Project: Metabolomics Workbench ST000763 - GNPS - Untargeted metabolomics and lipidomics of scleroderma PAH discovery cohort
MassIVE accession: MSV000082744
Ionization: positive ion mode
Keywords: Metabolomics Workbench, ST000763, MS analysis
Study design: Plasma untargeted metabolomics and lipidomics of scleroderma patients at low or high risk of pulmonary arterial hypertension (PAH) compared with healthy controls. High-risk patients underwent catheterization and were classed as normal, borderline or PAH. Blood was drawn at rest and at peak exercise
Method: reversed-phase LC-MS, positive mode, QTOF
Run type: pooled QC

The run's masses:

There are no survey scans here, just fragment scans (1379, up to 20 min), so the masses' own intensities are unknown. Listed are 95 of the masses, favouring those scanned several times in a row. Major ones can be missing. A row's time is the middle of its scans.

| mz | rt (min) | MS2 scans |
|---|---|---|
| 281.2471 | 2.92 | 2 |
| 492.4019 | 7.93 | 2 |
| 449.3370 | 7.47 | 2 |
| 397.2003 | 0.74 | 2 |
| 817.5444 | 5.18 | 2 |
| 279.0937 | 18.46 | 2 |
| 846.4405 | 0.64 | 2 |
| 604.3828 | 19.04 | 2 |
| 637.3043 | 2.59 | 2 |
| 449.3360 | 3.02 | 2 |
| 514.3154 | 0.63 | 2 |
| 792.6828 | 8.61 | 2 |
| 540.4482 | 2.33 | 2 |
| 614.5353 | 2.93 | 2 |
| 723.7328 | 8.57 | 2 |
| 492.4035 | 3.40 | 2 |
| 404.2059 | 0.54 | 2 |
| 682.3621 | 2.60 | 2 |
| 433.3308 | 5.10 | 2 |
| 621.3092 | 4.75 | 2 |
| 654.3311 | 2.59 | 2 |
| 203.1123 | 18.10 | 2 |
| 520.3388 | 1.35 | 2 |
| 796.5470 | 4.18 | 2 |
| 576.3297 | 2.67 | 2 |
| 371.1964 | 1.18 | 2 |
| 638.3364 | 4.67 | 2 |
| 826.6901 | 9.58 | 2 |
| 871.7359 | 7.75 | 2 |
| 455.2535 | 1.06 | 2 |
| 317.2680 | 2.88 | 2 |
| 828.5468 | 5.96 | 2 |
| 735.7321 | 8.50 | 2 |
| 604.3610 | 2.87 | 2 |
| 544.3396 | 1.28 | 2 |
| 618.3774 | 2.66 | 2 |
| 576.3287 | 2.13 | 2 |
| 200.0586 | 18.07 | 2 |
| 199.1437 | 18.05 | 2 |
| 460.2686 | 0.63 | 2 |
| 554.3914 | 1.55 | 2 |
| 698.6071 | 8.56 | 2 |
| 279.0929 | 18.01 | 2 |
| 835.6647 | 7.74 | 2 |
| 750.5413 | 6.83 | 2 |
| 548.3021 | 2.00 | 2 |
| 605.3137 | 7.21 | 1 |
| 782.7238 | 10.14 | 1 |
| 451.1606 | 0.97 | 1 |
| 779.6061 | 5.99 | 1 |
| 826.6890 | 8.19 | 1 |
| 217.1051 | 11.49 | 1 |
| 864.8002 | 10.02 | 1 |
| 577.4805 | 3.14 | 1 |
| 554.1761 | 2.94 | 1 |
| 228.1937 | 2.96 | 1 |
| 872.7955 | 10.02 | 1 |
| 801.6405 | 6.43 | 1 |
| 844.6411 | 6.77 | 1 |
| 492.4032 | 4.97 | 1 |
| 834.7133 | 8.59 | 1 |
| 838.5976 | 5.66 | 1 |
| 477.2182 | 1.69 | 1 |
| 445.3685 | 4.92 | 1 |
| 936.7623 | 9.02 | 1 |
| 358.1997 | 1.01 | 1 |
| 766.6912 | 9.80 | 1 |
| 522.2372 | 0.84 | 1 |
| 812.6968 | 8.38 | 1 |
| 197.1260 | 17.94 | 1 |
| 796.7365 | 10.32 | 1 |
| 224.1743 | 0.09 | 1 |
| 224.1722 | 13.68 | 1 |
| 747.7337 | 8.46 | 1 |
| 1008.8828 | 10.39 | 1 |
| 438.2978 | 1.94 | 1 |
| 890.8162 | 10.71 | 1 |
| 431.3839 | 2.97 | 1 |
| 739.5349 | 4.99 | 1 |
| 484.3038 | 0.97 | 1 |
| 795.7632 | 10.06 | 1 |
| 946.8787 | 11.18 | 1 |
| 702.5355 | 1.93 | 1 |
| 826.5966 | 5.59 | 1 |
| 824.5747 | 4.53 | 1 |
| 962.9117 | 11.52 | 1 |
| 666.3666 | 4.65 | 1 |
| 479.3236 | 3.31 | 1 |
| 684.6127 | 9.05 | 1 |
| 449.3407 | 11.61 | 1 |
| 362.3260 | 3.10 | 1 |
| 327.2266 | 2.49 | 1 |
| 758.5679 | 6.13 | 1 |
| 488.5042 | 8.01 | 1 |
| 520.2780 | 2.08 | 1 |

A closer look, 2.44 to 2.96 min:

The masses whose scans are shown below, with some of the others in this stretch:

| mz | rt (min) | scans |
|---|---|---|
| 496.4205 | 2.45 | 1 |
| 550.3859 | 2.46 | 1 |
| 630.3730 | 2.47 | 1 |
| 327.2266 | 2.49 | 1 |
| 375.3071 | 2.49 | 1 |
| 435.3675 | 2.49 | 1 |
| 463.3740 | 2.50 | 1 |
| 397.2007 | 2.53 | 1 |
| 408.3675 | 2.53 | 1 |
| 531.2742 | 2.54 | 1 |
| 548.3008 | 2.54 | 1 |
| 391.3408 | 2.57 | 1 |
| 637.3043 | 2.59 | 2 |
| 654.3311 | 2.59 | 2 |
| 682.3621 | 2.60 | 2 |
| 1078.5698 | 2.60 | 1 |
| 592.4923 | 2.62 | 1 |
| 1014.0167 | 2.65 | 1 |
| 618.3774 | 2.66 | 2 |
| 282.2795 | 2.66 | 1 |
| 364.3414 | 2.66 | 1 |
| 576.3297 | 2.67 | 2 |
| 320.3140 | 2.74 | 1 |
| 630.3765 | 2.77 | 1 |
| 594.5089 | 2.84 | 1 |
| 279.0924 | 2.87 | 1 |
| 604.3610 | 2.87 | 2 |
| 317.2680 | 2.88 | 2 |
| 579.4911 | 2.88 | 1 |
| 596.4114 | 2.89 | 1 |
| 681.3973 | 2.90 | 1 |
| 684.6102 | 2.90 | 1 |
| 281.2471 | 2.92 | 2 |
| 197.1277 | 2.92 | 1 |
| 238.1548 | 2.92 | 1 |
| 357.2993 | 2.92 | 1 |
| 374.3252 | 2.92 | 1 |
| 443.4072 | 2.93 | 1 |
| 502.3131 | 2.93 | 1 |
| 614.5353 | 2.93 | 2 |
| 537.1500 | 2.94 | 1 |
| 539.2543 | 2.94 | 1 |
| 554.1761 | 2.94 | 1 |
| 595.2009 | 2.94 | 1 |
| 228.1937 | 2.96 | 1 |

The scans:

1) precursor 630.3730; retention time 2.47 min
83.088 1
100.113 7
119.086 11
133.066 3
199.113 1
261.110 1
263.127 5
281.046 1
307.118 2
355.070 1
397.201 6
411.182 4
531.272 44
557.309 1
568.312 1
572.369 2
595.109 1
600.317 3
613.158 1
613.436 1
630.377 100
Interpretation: By mass alone: 119.086 C9H11+, 100.113 C6H14N+. No confident formula. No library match.

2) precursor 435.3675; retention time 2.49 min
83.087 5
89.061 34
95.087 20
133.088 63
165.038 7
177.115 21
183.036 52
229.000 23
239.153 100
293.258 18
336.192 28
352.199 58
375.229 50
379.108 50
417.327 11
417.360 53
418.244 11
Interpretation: Ion C24H51O6+, likely [M+H]+ of C24H50O6; structure open.

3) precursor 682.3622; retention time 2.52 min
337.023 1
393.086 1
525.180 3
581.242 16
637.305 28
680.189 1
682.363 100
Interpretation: Mass differences fit C2H7N to 637.305. Tentative formulas, best first: C31H56NO15+, score 0.21. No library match.

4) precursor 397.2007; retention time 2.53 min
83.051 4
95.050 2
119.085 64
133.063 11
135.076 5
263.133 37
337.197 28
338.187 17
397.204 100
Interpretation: Ion formula C24H29O5+; adduct and structure open. This scan alone may not settle the call. Confidence 0.96.
Fragment ions:
119.085 = C9H11+
338.187 = C22H26O3+•
397.204 = C24H29O5+ (precursor)

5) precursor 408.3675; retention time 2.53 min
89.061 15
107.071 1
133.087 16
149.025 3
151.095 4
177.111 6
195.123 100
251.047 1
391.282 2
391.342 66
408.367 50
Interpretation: Tentatively 2-[2-[2-(2-tetradecoxyethoxy)ethoxy]ethoxy]ethanol, CCCCCCCCCCCCCCOCCOCCOCCOCCO or a related isomer (C22H46O5, [M+NH4]+). Confidence 0.51. Class: Organooxygen compounds.
Fragment ions:
195.123 = C8H19O5+
391.342 = C22H47O5+
408.367 = C22H50NO5+ (precursor)

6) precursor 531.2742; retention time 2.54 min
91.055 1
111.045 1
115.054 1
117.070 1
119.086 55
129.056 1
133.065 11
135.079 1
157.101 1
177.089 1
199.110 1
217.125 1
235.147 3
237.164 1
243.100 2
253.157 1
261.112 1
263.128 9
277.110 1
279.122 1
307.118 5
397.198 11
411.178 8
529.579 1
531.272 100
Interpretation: Tentative composition C33H39O6+. This ion alone may not settle the call. Confidence 0.88.
Fragment ions:
119.086 = C9H11+
133.065 = C9H9O+
263.128 = C15H19O4+
307.118 = C16H19O6+
397.198 = C31H25+
531.272 = C33H39O6+ (precursor)

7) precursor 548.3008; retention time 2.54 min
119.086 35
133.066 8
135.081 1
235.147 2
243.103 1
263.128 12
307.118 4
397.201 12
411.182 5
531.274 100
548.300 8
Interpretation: Ion C33H42NO6+, likely [M+NH4]+ of C33H38O6; structure open. Confidence 0.90.
Fragment ions:
119.086 = C9H11+
133.066 = C9H9O+
263.128 = C15H19O4+
397.201 = C24H29O5+
411.182 = C24H27O6+
531.274 = C33H39O6+
548.300 = C33H42NO6+ (precursor)

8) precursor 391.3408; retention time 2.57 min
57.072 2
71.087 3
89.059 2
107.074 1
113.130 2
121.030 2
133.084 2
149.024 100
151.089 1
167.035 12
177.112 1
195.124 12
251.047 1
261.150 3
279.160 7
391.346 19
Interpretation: Comes out with scan 5, and together they fit one molecule, C22H46O5, as [M+NH4]+ there and [M+H]+ here. So this ion is probably C22H47O5+.

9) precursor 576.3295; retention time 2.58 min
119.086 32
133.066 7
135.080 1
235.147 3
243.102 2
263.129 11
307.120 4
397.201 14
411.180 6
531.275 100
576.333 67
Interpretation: Mass differences fit C2H7N to 531.275. By mass alone: 119.086 C9H11+. Tentative formulas, best first: C28H51NO9P+, score 0.39; C35H46NO6+, score 0.09. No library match.

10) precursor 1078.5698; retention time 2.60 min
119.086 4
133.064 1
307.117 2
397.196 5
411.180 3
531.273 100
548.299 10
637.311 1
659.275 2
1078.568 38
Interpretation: Appears at about the same time as scan 7, and together they fit one molecule, C33H38O6, as [M+NH4]+ there and [2M+NH4]+ here. The ion is then C66H80NO12+.

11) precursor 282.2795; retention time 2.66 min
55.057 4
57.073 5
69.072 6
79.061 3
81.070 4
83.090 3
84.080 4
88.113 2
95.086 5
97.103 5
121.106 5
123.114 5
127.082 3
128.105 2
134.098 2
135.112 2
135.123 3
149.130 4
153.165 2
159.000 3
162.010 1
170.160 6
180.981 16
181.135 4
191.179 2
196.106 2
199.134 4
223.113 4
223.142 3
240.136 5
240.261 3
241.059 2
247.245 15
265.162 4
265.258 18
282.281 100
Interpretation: Ion formula C18H36NO+; adduct and structure open.

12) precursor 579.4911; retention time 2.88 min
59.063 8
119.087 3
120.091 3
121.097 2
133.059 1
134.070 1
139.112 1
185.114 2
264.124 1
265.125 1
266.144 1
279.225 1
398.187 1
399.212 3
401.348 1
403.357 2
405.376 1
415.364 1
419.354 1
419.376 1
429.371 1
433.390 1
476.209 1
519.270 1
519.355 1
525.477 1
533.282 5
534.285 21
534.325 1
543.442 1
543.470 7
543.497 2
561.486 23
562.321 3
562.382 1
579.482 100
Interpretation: Mass differences fit 2 H2O to 543.470. By mass alone: 121.097 C4H13N2O2+. No confident formula. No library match.

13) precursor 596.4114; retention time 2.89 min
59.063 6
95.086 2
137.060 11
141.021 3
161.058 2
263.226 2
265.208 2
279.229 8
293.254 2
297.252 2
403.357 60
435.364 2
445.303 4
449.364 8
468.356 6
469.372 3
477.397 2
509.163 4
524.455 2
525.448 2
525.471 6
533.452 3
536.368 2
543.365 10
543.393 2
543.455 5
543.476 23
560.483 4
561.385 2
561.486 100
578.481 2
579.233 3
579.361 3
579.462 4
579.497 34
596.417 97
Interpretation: Tentative composition C33H58NO8+. This scan alone may not settle the call.

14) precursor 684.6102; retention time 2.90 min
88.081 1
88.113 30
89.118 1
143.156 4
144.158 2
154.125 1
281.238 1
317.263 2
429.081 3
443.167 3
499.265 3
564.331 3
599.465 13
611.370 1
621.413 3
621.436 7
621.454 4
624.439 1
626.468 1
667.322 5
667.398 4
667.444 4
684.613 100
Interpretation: Tentative composition C41H82NO6+. This scan alone may not settle the call.

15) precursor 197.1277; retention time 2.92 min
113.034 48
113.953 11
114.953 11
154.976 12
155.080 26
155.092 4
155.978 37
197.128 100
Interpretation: Tentative composition C10H17N2O2+. This scan alone may not settle the call.

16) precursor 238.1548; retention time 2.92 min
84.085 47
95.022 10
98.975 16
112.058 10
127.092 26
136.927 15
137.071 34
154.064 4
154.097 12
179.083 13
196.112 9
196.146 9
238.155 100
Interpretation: Tentative composition C12H20N3O2+. This scan alone may not settle the call.

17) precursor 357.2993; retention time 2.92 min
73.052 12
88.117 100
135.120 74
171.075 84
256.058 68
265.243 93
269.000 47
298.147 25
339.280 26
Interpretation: Ion formula C21H41O4+; adduct and structure open. This scan alone may not settle the call.

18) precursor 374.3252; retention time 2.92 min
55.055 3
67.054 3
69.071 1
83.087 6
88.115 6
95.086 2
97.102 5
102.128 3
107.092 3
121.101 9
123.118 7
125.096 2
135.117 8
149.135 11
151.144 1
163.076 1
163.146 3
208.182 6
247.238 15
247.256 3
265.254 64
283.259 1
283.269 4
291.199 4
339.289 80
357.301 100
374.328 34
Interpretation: Probably MG 18:1, C21H40O4, as [M+NH4]+. Confidence 0.89.
Fragment ions:
97.102 = C7H13+
121.101 = C9H13+
123.118 = C9H15+
135.117 = C10H15+
265.254 = C18H33O+
339.289 = C21H39O3+
357.301 = C21H41O4+
374.328 = C21H44NO4+ (precursor)

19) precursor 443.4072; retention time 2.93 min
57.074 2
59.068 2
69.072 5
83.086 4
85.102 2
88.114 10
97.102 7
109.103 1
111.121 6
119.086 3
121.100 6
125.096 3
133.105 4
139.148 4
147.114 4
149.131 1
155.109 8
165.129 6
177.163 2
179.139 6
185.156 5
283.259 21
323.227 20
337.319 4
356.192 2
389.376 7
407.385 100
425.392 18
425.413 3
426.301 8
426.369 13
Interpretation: Ion formula C27H55O4+; adduct and structure open. This scan alone may not settle the call.

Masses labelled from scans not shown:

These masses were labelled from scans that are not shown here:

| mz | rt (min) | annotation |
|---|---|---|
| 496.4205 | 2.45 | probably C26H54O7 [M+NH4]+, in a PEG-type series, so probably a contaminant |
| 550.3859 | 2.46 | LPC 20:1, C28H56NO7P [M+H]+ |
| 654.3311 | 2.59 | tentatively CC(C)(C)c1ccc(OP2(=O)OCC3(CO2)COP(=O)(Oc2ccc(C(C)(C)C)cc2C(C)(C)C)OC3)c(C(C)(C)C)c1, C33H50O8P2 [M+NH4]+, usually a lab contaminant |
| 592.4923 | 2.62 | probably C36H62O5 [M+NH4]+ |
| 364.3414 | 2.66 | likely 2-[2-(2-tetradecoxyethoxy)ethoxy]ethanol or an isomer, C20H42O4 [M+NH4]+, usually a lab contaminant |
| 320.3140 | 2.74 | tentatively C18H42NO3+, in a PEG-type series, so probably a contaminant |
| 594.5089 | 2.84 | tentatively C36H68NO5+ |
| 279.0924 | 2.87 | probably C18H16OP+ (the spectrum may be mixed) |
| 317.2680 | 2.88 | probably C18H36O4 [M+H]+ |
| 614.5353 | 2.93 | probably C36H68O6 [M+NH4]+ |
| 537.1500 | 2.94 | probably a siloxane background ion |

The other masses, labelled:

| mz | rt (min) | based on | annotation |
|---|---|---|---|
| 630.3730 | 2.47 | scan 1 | unassigned |
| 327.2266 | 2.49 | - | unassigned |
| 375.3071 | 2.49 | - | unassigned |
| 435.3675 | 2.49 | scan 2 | probably C24H50O6 [M+H]+ |
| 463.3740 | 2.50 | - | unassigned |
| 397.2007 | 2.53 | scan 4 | probably C24H29O5+ |
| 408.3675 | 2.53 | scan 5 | tentatively 2-[2-[2-(2-tetradecoxyethoxy)ethoxy]ethoxy]ethanol or an isomer, C22H46O5 [M+NH4]+, usually a lab contaminant |
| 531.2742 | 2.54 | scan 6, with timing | probably [M+H]+ of the molecule that gives 548.3008 (C33H38O6) |
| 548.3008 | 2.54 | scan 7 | probably C33H38O6 [M+NH4]+ |
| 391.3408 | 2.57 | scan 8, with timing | probably [M+H]+ of the molecule that gives 408.3675 (C22H46O5), usually a lab contaminant |
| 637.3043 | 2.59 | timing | probably [M+H]+ of the molecule that gives 654.3311 (C33H50O8P2), usually a lab contaminant |
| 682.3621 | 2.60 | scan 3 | unassigned |
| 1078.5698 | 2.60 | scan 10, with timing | probably [2M+NH4]+ of the molecule that gives 548.3008 (C33H38O6) |
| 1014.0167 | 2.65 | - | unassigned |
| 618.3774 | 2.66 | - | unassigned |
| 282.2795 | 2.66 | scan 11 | probably C18H36NO+ |
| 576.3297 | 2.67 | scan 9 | unassigned |
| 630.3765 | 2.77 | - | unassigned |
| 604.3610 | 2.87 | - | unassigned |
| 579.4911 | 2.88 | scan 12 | unassigned |
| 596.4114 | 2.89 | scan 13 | tentatively C33H58NO8+ |
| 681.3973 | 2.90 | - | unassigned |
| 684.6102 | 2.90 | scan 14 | tentatively C41H82NO6+ |
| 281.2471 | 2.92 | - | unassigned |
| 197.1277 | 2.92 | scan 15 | tentatively C10H17N2O2+ |
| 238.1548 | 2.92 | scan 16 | tentatively C12H20N3O2+ |
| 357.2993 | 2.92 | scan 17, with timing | probably [M+H]+ of the molecule that gives 374.3252 (likely MG 18:1) |
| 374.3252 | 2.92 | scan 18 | likely MG 18:1, C21H40O4 [M+NH4]+ |
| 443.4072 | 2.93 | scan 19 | probably C27H55O4+ |
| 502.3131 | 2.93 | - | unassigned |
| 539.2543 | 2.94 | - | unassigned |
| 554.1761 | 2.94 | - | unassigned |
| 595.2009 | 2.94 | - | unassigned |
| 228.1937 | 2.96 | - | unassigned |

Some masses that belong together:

- At 2.53 min, 2 masses probably come from one molecule, tentatively 2-[2-[2-(2-tetradecoxyethoxy)ethoxy]ethoxy]ethanol or an isomer (C22H46O5), usually a lab contaminant: 408.3675 [M+NH4]+ and 391.3408 [M+H]+.
- At 2.54 min, 3 masses probably come from one molecule, C33H38O6: 548.3008 [M+NH4]+, 531.2742 [M+H]+ and 1078.5698 [2M+NH4]+.
- At 2.59 min, 2 masses probably come from one molecule, tentatively CC(C)(C)c1ccc(OP2(=O)OCC3(CO2)COP(=O)(Oc2ccc(C(C)(C)C)cc2C(C)(C)C)OC3)c(C(C)(C)C)c1 (C33H50O8P2), usually a lab contaminant: 654.3311 [M+NH4]+ and 637.3043 [M+H]+.
- At 2.92 min, 2 masses probably come from one molecule, likely MG 18:1 (C21H40O4): 374.3252 [M+NH4]+ and 357.2993 [M+H]+.